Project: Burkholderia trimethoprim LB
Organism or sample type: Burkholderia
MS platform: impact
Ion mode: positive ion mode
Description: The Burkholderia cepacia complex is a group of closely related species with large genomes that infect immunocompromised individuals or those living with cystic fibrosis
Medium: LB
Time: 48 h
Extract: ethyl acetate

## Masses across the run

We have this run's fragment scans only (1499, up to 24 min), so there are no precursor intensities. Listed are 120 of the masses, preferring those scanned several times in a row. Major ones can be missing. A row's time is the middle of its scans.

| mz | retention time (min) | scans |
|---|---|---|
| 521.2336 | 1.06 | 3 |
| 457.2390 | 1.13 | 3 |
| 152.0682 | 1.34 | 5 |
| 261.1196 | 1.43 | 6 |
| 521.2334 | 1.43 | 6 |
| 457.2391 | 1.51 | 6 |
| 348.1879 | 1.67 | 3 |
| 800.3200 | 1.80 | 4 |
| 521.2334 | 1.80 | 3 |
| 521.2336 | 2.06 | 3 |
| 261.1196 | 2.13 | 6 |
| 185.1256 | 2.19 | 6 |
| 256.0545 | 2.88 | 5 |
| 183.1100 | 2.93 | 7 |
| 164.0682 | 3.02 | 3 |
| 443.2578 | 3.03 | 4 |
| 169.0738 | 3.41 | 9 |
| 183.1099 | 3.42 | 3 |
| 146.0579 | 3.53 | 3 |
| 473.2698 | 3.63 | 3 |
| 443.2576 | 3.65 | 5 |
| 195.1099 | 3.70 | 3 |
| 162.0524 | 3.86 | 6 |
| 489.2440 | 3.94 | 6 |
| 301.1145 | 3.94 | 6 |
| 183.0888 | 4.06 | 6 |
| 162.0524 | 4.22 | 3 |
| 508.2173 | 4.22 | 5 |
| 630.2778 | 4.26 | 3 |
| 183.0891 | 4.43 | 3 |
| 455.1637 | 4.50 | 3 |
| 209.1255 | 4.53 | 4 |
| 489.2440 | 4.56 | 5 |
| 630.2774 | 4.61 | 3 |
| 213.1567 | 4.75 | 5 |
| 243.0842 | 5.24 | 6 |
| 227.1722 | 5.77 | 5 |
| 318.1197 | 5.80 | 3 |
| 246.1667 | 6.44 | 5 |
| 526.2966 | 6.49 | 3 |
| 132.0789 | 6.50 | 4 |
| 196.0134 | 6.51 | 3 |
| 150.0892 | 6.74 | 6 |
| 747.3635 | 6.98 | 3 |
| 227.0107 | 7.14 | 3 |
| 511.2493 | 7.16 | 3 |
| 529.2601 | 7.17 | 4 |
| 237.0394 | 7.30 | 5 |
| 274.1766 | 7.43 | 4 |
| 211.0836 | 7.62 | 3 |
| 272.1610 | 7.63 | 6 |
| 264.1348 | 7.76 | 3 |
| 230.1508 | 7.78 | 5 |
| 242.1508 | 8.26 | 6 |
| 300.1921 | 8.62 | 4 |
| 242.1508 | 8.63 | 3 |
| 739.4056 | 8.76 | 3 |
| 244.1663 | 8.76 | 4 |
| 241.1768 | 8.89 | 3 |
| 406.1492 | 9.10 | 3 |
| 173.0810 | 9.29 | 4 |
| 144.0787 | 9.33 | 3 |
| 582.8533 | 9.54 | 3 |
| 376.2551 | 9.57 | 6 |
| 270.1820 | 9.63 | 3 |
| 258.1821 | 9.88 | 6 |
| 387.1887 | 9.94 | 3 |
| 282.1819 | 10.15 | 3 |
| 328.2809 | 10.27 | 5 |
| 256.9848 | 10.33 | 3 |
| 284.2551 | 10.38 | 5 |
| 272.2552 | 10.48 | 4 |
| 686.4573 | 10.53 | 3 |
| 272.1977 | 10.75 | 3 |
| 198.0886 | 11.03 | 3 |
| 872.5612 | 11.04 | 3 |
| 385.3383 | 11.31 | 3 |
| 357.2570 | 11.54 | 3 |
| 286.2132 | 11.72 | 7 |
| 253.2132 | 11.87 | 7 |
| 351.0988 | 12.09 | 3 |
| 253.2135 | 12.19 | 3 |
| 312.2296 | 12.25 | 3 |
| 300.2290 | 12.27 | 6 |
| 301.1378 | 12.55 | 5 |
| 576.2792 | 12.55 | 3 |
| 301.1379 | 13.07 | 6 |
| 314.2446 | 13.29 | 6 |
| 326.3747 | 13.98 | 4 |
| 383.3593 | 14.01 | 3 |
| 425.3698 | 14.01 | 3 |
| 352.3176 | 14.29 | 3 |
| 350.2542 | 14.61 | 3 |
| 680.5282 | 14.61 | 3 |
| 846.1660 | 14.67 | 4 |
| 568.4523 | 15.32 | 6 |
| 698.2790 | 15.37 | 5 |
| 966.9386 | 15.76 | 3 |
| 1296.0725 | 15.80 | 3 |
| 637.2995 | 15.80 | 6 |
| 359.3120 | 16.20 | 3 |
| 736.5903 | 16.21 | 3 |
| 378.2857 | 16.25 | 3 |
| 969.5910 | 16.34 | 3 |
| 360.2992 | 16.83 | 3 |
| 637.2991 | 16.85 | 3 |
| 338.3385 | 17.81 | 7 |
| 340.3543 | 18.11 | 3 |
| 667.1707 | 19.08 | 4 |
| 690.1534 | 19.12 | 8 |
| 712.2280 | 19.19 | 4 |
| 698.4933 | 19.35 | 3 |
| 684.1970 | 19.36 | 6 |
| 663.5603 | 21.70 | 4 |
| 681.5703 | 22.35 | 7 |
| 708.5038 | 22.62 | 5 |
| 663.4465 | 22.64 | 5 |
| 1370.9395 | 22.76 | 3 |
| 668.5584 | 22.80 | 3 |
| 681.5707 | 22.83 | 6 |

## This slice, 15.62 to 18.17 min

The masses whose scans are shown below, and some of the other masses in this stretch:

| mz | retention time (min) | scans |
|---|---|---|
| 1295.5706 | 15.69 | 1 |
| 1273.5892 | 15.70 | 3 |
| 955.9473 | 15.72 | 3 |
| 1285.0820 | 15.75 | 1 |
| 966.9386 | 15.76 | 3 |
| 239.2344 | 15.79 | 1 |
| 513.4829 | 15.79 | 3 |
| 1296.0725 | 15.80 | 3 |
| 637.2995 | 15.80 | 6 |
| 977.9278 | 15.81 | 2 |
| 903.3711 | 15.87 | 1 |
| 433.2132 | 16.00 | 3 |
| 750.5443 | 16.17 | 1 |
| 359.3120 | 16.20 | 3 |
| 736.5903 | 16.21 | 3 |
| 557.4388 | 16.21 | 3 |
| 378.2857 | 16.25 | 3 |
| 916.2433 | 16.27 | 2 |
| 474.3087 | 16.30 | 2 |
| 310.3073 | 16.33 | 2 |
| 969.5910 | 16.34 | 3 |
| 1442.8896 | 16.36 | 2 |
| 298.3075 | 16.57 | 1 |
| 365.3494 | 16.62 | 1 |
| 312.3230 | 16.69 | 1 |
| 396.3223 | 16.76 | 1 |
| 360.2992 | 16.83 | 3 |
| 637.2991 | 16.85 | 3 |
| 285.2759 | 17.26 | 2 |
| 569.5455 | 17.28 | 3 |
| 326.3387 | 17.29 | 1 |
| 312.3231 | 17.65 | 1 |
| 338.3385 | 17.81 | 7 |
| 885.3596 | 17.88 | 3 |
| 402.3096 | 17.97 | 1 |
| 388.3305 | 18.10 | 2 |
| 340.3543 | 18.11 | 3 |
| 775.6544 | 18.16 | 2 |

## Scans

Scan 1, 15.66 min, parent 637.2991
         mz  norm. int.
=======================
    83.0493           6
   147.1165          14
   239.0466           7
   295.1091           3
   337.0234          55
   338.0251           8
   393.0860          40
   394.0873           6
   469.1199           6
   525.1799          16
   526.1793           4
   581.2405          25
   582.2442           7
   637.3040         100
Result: Ion formula probably C33H51O8P2+.
Peaks:
- 83.0493 C5H7O+
- 147.1165 C11H15+
- 239.0466 C11H12O4P+
- 393.0860 C15H23O8P2+
- 469.1199 C21H27O8P2+
- 525.1799 C25H35O8P2+
- 581.2405 C29H43O8P2+
- 637.3040 C33H51O8P2+ precursor

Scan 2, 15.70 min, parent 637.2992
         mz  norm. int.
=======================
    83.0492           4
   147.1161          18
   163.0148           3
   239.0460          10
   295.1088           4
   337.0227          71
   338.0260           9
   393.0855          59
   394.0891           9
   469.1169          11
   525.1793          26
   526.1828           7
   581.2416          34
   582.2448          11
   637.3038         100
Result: Ion formula probably C33H51O8P2+.
Peaks:
- 83.0492 C5H7O+
- 147.1161 C11H15+
- 163.0148 C5H8O4P+
- 393.0855 C15H23O8P2+
- 469.1169 C21H27O8P2+
- 525.1793 C25H35O8P2+
- 581.2416 C29H43O8P2+
- 637.3038 C33H51O8P2+ precursor

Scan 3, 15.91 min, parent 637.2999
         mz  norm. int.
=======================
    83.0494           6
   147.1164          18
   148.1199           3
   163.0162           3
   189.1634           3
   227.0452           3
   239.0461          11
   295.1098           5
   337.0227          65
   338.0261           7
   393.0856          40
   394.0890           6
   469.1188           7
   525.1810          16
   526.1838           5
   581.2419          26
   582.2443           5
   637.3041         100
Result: Ion formula probably C33H51O8P2+.
Peaks:
- 83.0494 C5H7O+
- 147.1164 C11H15+
- 189.1634 C14H21+
- 227.0452 C10H12O4P+
- 393.0856 C15H23O8P2+
- 469.1188 C21H27O8P2+
- 525.1810 C25H35O8P2+
- 581.2419 C29H43O8P2+
- 637.3041 C33H51O8P2+ precursor
Candidates for C33H50O8P2 [M+H]+, with the chance of each:
- CC(C)(C)c1ccc(OP2(=O)OCC3(CO2)COP(=O)(Oc2ccc(C(C)(C)C)cc2C(C)(C)C)OC3)c(C(C)(C)C)c1, p=0.47
- other, p=0.53

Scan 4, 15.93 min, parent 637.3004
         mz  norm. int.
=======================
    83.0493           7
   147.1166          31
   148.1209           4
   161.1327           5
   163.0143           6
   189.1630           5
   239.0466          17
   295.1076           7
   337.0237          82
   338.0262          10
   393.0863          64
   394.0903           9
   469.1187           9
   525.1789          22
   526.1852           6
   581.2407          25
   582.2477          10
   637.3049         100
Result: Likely formula C33H50O8P2 ([M+H]+, ion C33H51O8P2+). Class: Organic phosphoric acids and derivatives.
Peaks:
- 83.0493 C5H7O+
- 147.1166 C11H15+
- 161.1327 C12H17+
- 163.0143 C5H8O4P+
- 189.1630 C14H21+
- 239.0466 C11H12O4P+
- 393.0863 C15H23O8P2+
- 469.1187 C21H27O8P2+
- 525.1789 C25H35O8P2+
- 581.2407 C29H43O8P2+
- 637.3049 C33H51O8P2+ precursor
Candidates for C33H50O8P2 [M+H]+, with the chance of each:
- CC(C)(C)c1ccc(OP2(=O)OCC3(CO2)COP(=O)(Oc2ccc(C(C)(C)C)cc2C(C)(C)C)OC3)c(C(C)(C)C)c1, p=0.48
- other, p=0.52

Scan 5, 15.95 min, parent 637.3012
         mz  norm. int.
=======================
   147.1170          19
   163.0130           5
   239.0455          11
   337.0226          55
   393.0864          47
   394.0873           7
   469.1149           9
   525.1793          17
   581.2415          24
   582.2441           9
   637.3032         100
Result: [M+H]+ of C33H50O8P2; best candidate, uncertain: CC(C)(C)c1ccc(OP2(=O)OCC3(CO2)COP(=O)(Oc2ccc(C(C)(C)C)cc2C(C)(C)C)OC3)c(C(C)(C)C)c1.
Peaks:
- 147.1170 C11H15+
- 393.0864 C15H23O8P2+
- 469.1149 C21H27O8P2+
- 525.1793 C25H35O8P2+
- 581.2415 C29H43O8P2+
- 637.3032 C33H51O8P2+ precursor
Candidates for C33H50O8P2 [M+H]+, with the chance of each:
- CC(C)(C)c1ccc(OP2(=O)OCC3(CO2)COP(=O)(Oc2ccc(C(C)(C)C)cc2C(C)(C)C)OC3)c(C(C)(C)C)c1, p=0.63
- other, p=0.37

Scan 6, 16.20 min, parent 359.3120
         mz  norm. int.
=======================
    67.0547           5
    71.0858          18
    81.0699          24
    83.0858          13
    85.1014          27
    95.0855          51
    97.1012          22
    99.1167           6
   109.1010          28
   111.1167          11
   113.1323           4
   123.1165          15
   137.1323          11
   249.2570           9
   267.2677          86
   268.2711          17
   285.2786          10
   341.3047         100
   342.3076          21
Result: Likely the lipid MG 18:0 (C21H42O4, [M+H]+).
Peaks:
- 67.0547 C5H7+
- 71.0858 C5H11+
- 81.0699 C6H9+
- 83.0858 C6H11+
- 85.1014 C6H13+
- 95.0855 C7H11+
- 97.1012 C7H13+
- 99.1167 C7H15+
- 109.1010 C8H13+
- 111.1167 C8H15+
- 113.1323 C8H17+
- 123.1165 C9H15+
- 137.1323 C10H17+
- 249.2570 C18H33+
- 267.2677 C18H35O+
- 285.2786 C18H37O2+
- 341.3047 C21H41O3+

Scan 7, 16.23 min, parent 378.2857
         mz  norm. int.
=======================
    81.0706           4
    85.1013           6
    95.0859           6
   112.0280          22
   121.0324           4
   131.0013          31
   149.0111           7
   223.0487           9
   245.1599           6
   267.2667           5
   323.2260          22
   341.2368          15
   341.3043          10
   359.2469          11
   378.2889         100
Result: Small ions: 95.0859 C7H11+, 85.1013 C6H13+, 81.0706 C6H9+.

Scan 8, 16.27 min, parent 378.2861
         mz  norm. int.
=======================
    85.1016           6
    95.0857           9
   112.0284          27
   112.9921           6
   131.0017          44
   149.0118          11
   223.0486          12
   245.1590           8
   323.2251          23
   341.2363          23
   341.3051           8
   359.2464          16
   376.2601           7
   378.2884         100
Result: Small ions: 95.0857 C7H11+, 85.1016 C6H13+.

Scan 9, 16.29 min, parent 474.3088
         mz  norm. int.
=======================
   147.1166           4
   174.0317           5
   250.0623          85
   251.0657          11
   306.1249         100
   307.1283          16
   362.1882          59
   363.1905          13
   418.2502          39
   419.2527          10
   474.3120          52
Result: Ion formula probably C28H45NO3P+. Class: Benzene and substituted derivatives.
Peaks:
- 147.1166 C11H15+
- 174.0317 C6H9NO3P+
- 250.0623 C12H13NO3P+
- 306.1249 C16H21NO3P+
- 362.1882 C20H29NO3P+
- 418.2502 C24H37NO3P+
- 474.3120 C28H45NO3P+ precursor
Candidates for C28H44NO3P [M+H]+, with the chance of each:
- CC(C)(C)c1ccc(OP(N)(=O)Oc2ccc(C(C)(C)C)cc2C(C)(C)C)c(C(C)(C)C)c1 (in silico), p=0.18
- other, p=0.82

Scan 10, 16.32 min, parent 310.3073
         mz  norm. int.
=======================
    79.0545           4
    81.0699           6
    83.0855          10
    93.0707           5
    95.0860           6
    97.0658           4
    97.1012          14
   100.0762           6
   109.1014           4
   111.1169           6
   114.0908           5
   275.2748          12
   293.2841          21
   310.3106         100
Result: Likely the lipid FA 20:1 amide (C20H39NO, [M+H]+).
Peaks:
- 79.0545 C6H7+
- 81.0699 C6H9+
- 83.0855 C6H11+
- 93.0707 C7H9+
- 95.0860 C7H11+
- 97.0658 C6H9O+
- 97.1012 C7H13+
- 100.0762 C5H10NO+
- 109.1014 C8H13+
- 111.1169 C8H15+
- 114.0908 C6H12NO+
- 275.2748 C20H35+
- 293.2841 C20H37O+
- 310.3106 C20H40NO+ precursor

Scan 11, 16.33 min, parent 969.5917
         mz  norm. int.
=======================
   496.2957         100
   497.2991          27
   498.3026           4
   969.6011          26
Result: Ion formula probably C56H88N2NaO6P2+. Another ion of the same compound would help confirm this.

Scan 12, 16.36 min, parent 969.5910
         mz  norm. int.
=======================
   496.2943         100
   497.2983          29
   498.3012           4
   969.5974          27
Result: Ion formula probably C56H88N2NaO6P2+. Another ion of the same compound would help confirm this.

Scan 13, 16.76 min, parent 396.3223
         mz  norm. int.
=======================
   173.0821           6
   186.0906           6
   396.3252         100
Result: Likely formula C27H41NO ([M+H]+, ion C27H42NO+). Class: Quinolines and derivatives.
Peaks:
- 186.0906 C12H12NO+
- 396.3252 C27H42NO+ precursor

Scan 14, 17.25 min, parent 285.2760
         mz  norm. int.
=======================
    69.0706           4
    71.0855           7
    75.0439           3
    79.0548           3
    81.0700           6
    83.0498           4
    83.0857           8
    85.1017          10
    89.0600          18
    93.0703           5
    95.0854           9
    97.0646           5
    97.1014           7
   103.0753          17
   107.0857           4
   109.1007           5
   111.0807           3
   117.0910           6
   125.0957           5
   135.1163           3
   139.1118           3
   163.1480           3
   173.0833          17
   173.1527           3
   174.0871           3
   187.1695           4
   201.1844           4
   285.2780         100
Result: Tentatively stearic acid, CCCCCCCCCCCCCCCCCC(=O)O or a related isomer (C18H36O2, [M+H]+). Class: Fatty Acyls.
Peaks:
- 69.0706 C5H9+
- 71.0855 C5H11+
- 75.0439 C3H7O2+
- 79.0548 C6H7+
- 81.0700 C6H9+
- 83.0498 C5H7O+
- 83.0857 C6H11+
- 85.1017 C6H13+
- 93.0703 C7H9+
- 95.0854 C7H11+
- 97.0646 C6H9O+
- 97.1014 C7H13+
- 103.0753 C5H11O2+
- 107.0857 C8H11+
- 109.1007 C8H13+
- 111.0807 C7H11O+
- 117.0910 C6H13O2+
- 125.0957 C8H13O+
- 135.1163 C10H15+
- 139.1118 C9H15O+
- 173.1527 C10H21O2+
- 187.1695 C11H23O2+
- 201.1844 C12H25O2+
- 285.2780 C18H37O2+ precursor

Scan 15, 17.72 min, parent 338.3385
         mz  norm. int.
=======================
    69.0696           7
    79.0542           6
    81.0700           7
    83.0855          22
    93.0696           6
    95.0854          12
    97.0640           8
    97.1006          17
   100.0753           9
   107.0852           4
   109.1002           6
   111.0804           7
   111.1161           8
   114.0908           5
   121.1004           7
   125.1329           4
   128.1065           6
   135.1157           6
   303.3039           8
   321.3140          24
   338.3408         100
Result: Likely formula C22H43NO ([M+H]+, ion C22H44NO+). Class: Fatty Acyls.
Peaks:
- 69.0696 C5H9+
- 79.0542 C6H7+
- 81.0700 C6H9+
- 83.0855 C6H11+
- 93.0696 C7H9+
- 95.0854 C7H11+
- 97.0640 C6H9O+
- 97.1006 C7H13+
- 100.0753 C5H10NO+
- 107.0852 C8H11+
- 109.1002 C8H13+
- 111.0804 C7H11O+
- 111.1161 C8H15+
- 114.0908 C6H12NO+
- 121.1004 C9H13+
- 125.1329 C9H17+
- 128.1065 C7H14NO+
- 135.1157 C10H15+
- 303.3039 C22H39+
- 321.3140 C22H41O+
- 338.3408 C22H44NO+ precursor

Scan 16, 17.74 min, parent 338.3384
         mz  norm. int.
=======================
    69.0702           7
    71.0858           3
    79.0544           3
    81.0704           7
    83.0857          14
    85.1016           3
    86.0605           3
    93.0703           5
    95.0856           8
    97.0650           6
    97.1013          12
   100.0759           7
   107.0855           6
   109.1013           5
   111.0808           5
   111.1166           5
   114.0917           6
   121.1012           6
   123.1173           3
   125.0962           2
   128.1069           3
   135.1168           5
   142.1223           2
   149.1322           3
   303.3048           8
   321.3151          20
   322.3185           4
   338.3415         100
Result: Likely formula C22H43NO ([M+H]+, ion C22H44NO+).
Peaks:
- 69.0702 C5H9+
- 71.0858 C5H11+
- 79.0544 C6H7+
- 81.0704 C6H9+
- 83.0857 C6H11+
- 85.1016 C6H13+
- 86.0605 C4H8NO+
- 93.0703 C7H9+
- 95.0856 C7H11+
- 97.0650 C6H9O+
- 97.1013 C7H13+
- 100.0759 C5H10NO+
- 107.0855 C8H11+
- 109.1013 C8H13+
- 111.0808 C7H11O+
- 111.1166 C8H15+
- 114.0917 C6H12NO+
- 121.1012 C9H13+
- 123.1173 C9H15+
- 125.0962 C8H13O+
- 128.1069 C7H14NO+
- 135.1168 C10H15+
- 142.1223 C8H16NO+
- 149.1322 C11H17+
- 303.3048 C22H39+
- 321.3151 C22H41O+
- 338.3415 C22H44NO+ precursor

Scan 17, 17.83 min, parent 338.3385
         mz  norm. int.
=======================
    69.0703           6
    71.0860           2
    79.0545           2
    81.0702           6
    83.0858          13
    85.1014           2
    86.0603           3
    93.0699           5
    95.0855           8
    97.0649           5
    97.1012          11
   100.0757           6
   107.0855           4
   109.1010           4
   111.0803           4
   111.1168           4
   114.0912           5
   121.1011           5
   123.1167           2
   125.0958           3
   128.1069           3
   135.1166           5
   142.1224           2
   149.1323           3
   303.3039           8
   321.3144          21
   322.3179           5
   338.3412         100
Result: Likely formula C22H43NO ([M+H]+, ion C22H44NO+). Class: Fatty Acyls.
Peaks:
- 69.0703 C5H9+
- 71.0860 C5H11+
- 79.0545 C6H7+
- 81.0702 C6H9+
- 83.0858 C6H11+
- 85.1014 C6H13+
- 86.0603 C4H8NO+
- 93.0699 C7H9+
- 95.0855 C7H11+
- 97.0649 C6H9O+
- 97.1012 C7H13+
- 100.0757 C5H10NO+
- 107.0855 C8H11+
- 109.1010 C8H13+
- 111.0803 C7H11O+
- 111.1168 C8H15+
- 114.0912 C6H12NO+
- 121.1011 C9H13+
- 123.1167 C9H15+
- 125.0958 C8H13O+
- 128.1069 C7H14NO+
- 135.1166 C10H15+
- 142.1224 C8H16NO+
- 149.1323 C11H17+
- 303.3039 C22H39+
- 321.3144 C22H41O+
- 338.3412 C22H44NO+ precursor

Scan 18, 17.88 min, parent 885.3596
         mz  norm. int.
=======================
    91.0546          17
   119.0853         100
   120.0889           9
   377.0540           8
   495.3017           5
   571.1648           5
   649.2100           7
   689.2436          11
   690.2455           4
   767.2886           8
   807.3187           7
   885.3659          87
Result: Ion formula probably C53H59O8P2+. A better scan would help confirm this.
Peaks:
- 91.0546 C7H7+
- 119.0853 C9H11+
- 807.3187 C47H53O8P2+
- 885.3659 C53H59O8P2+ precursor
Candidates for C53H58O8P2 [M+H]+, with the chance of each:
- CC(C)(c1ccccc1)c1ccc(OP2(=O)OCC3(CO2)COP(=O)(Oc2ccc(C(C)(C)c4ccccc4)cc2C(C)(C)c2ccccc2)OC3)c(C(C)(C)c2ccccc2)c1, p=0.36
- other, p=0.64

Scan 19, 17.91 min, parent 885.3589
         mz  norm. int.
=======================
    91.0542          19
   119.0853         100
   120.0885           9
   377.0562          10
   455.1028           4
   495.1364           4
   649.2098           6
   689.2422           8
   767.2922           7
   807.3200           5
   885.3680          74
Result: Ion formula probably C53H59O8P2+. A better scan would help confirm this.
Peaks:
- 91.0542 C7H7+
- 119.0853 C9H11+
- 807.3200 C47H53O8P2+
- 885.3680 C53H59O8P2+ precursor
Candidates for C53H58O8P2 [M+H]+, with the chance of each:
- CC(C)(c1ccccc1)c1ccc(OP2(=O)OCC3(CO2)COP(=O)(Oc2ccc(C(C)(C)c4ccccc4)cc2C(C)(C)c2ccccc2)OC3)c(C(C)(C)c2ccccc2)c1, p=0.36
- other, p=0.64

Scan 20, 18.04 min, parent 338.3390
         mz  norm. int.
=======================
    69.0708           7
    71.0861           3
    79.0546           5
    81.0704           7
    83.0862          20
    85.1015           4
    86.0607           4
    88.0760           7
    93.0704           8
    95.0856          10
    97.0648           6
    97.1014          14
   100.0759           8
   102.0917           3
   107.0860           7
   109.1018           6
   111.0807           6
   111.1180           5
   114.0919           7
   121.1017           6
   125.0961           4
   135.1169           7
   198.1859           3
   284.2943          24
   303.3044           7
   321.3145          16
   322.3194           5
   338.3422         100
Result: Likely formula C22H43NO ([M+H]+, ion C22H44NO+).
Peaks:
- 69.0708 C5H9+
- 71.0861 C5H11+
- 79.0546 C6H7+
- 81.0704 C6H9+
- 83.0862 C6H11+
- 85.1015 C6H13+
- 86.0607 C4H8NO+
- 88.0760 C4H10NO+
- 93.0704 C7H9+
- 95.0856 C7H11+
- 97.0648 C6H9O+
- 97.1014 C7H13+
- 100.0759 C5H10NO+
- 102.0917 C5H12NO+
- 107.0860 C8H11+
- 109.1018 C8H13+
- 111.0807 C7H11O+
- 111.1180 C8H15+
- 114.0919 C6H12NO+
- 121.1017 C9H13+
- 125.0961 C8H13O+
- 135.1169 C10H15+
- 198.1859 C12H24NO+
- 284.2943 C18H38NO+
- 303.3044 C22H39+
- 321.3145 C22H41O+
- 338.3422 C22H44NO+ precursor

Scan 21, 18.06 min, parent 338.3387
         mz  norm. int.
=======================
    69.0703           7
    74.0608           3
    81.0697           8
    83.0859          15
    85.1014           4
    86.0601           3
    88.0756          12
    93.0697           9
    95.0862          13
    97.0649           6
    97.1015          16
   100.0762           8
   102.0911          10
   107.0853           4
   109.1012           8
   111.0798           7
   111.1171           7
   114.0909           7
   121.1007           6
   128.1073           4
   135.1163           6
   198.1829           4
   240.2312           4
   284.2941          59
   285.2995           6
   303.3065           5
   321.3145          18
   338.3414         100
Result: Likely formula C22H43NO ([M+H]+, ion C22H44NO+).
Peaks:
- 69.0703 C5H9+
- 74.0608 C3H8NO+
- 81.0697 C6H9+
- 83.0859 C6H11+
- 85.1014 C6H13+
- 86.0601 C4H8NO+
- 88.0756 C4H10NO+
- 93.0697 C7H9+
- 95.0862 C7H11+
- 97.0649 C6H9O+
- 97.1015 C7H13+
- 100.0762 C5H10NO+
- 102.0911 C5H12NO+
- 107.0853 C8H11+
- 109.1012 C8H13+
- 111.0798 C7H11O+
- 111.1171 C8H15+
- 114.0909 C6H12NO+
- 121.1007 C9H13+
- 128.1073 C7H14NO+
- 135.1163 C10H15+
- 240.2312 C15H30NO+
- 284.2941 C18H38NO+
- 303.3065 C22H39+
- 321.3145 C22H41O+
- 338.3414 C22H44NO+ precursor

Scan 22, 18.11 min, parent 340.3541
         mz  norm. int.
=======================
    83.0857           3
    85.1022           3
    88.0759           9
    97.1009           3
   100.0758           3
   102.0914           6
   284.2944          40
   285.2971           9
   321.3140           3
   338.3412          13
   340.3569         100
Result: Likely formula C22H45NO ([M+H]+, ion C22H46NO+). Class: Fatty Acyls.
Peaks:
- 83.0857 C6H11+
- 85.1022 C6H13+
- 88.0759 C4H10NO+
- 97.1009 C7H13+
- 100.0758 C5H10NO+
- 102.0914 C5H12NO+
- 284.2944 C18H38NO+
- 340.3569 C22H46NO+ precursor
Candidates for C22H45NO [M+H]+, with the chance of each:
- N-butyloctadecanamide, CCCCCCCCCCCCCCCCCC(=O)NCCCC, p=0.23
- other, p=0.77

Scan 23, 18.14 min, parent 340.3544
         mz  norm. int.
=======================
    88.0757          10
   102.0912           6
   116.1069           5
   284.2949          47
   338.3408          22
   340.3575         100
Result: Likely formula C22H45NO ([M+H]+, ion C22H46NO+).
Peaks:
- 88.0757 C4H10NO+
- 102.0912 C5H12NO+
- 116.1069 C6H14NO+
- 284.2949 C18H38NO+
- 340.3575 C22H46NO+ precursor
Candidates for C22H45NO [M+H]+, with the chance of each:
- N-butyloctadecanamide, CCCCCCCCCCCCCCCCCC(=O)NCCCC, p=0.10
- other, p=0.90

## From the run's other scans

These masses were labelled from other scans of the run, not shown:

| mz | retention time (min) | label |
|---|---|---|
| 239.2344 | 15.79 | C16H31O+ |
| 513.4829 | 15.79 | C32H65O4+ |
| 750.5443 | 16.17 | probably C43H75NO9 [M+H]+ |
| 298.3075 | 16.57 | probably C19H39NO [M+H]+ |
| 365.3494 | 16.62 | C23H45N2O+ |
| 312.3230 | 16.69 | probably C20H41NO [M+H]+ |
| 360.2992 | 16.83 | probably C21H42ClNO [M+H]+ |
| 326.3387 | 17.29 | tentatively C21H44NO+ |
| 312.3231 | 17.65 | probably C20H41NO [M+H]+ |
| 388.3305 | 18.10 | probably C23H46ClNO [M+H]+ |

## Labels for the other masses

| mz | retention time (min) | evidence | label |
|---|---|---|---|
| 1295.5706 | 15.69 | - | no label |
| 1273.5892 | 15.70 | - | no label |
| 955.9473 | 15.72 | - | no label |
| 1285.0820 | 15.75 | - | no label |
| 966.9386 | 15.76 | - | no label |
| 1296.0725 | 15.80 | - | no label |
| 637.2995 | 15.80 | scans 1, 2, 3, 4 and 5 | tentatively CC(C)(C)c1ccc(OP2(=O)OCC3(CO2)COP(=O)(Oc2ccc(C(C)(C)C)cc2C(C)(C)C)OC3)c(C(C)(C)C)c1, C33H50O8P2 [M+H]+, usually a lab contaminant |
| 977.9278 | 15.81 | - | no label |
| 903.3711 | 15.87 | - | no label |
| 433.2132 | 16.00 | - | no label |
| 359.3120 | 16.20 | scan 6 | likely MG 18:0, C21H42O4 [M+H]+ |
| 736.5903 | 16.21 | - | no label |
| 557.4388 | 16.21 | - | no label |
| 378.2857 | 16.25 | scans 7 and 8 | no label |
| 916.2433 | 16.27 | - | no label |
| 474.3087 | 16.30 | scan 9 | tentatively C28H45NO3P+ |
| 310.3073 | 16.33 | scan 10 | likely FA 20:1 amide, C20H39NO [M+H]+, usually a lab contaminant |
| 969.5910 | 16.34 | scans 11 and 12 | tentatively C56H88N2NaO6P2+ |
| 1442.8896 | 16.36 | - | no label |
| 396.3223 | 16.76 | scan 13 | probably C27H41NO [M+H]+ |
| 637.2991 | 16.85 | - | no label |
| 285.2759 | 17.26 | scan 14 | tentatively stearic acid or an isomer, C18H36O2 [M+H]+ |
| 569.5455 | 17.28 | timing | probably [2M+H]+ of the molecule that gives 285.2759 (tentatively stearic acid or an isomer) |
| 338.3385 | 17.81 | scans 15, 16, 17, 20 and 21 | probably C22H43NO [M+H]+ |
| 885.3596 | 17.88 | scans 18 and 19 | tentatively C53H59O8P2+ |
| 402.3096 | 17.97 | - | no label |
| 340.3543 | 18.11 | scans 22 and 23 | probably C22H45NO [M+H]+ |
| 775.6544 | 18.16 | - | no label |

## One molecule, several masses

- At 17.26 min, 2 masses probably come from one molecule, tentatively stearic acid or an isomer (C18H36O2): 285.2759 [M+H]+ and 569.5455 [2M+H]+.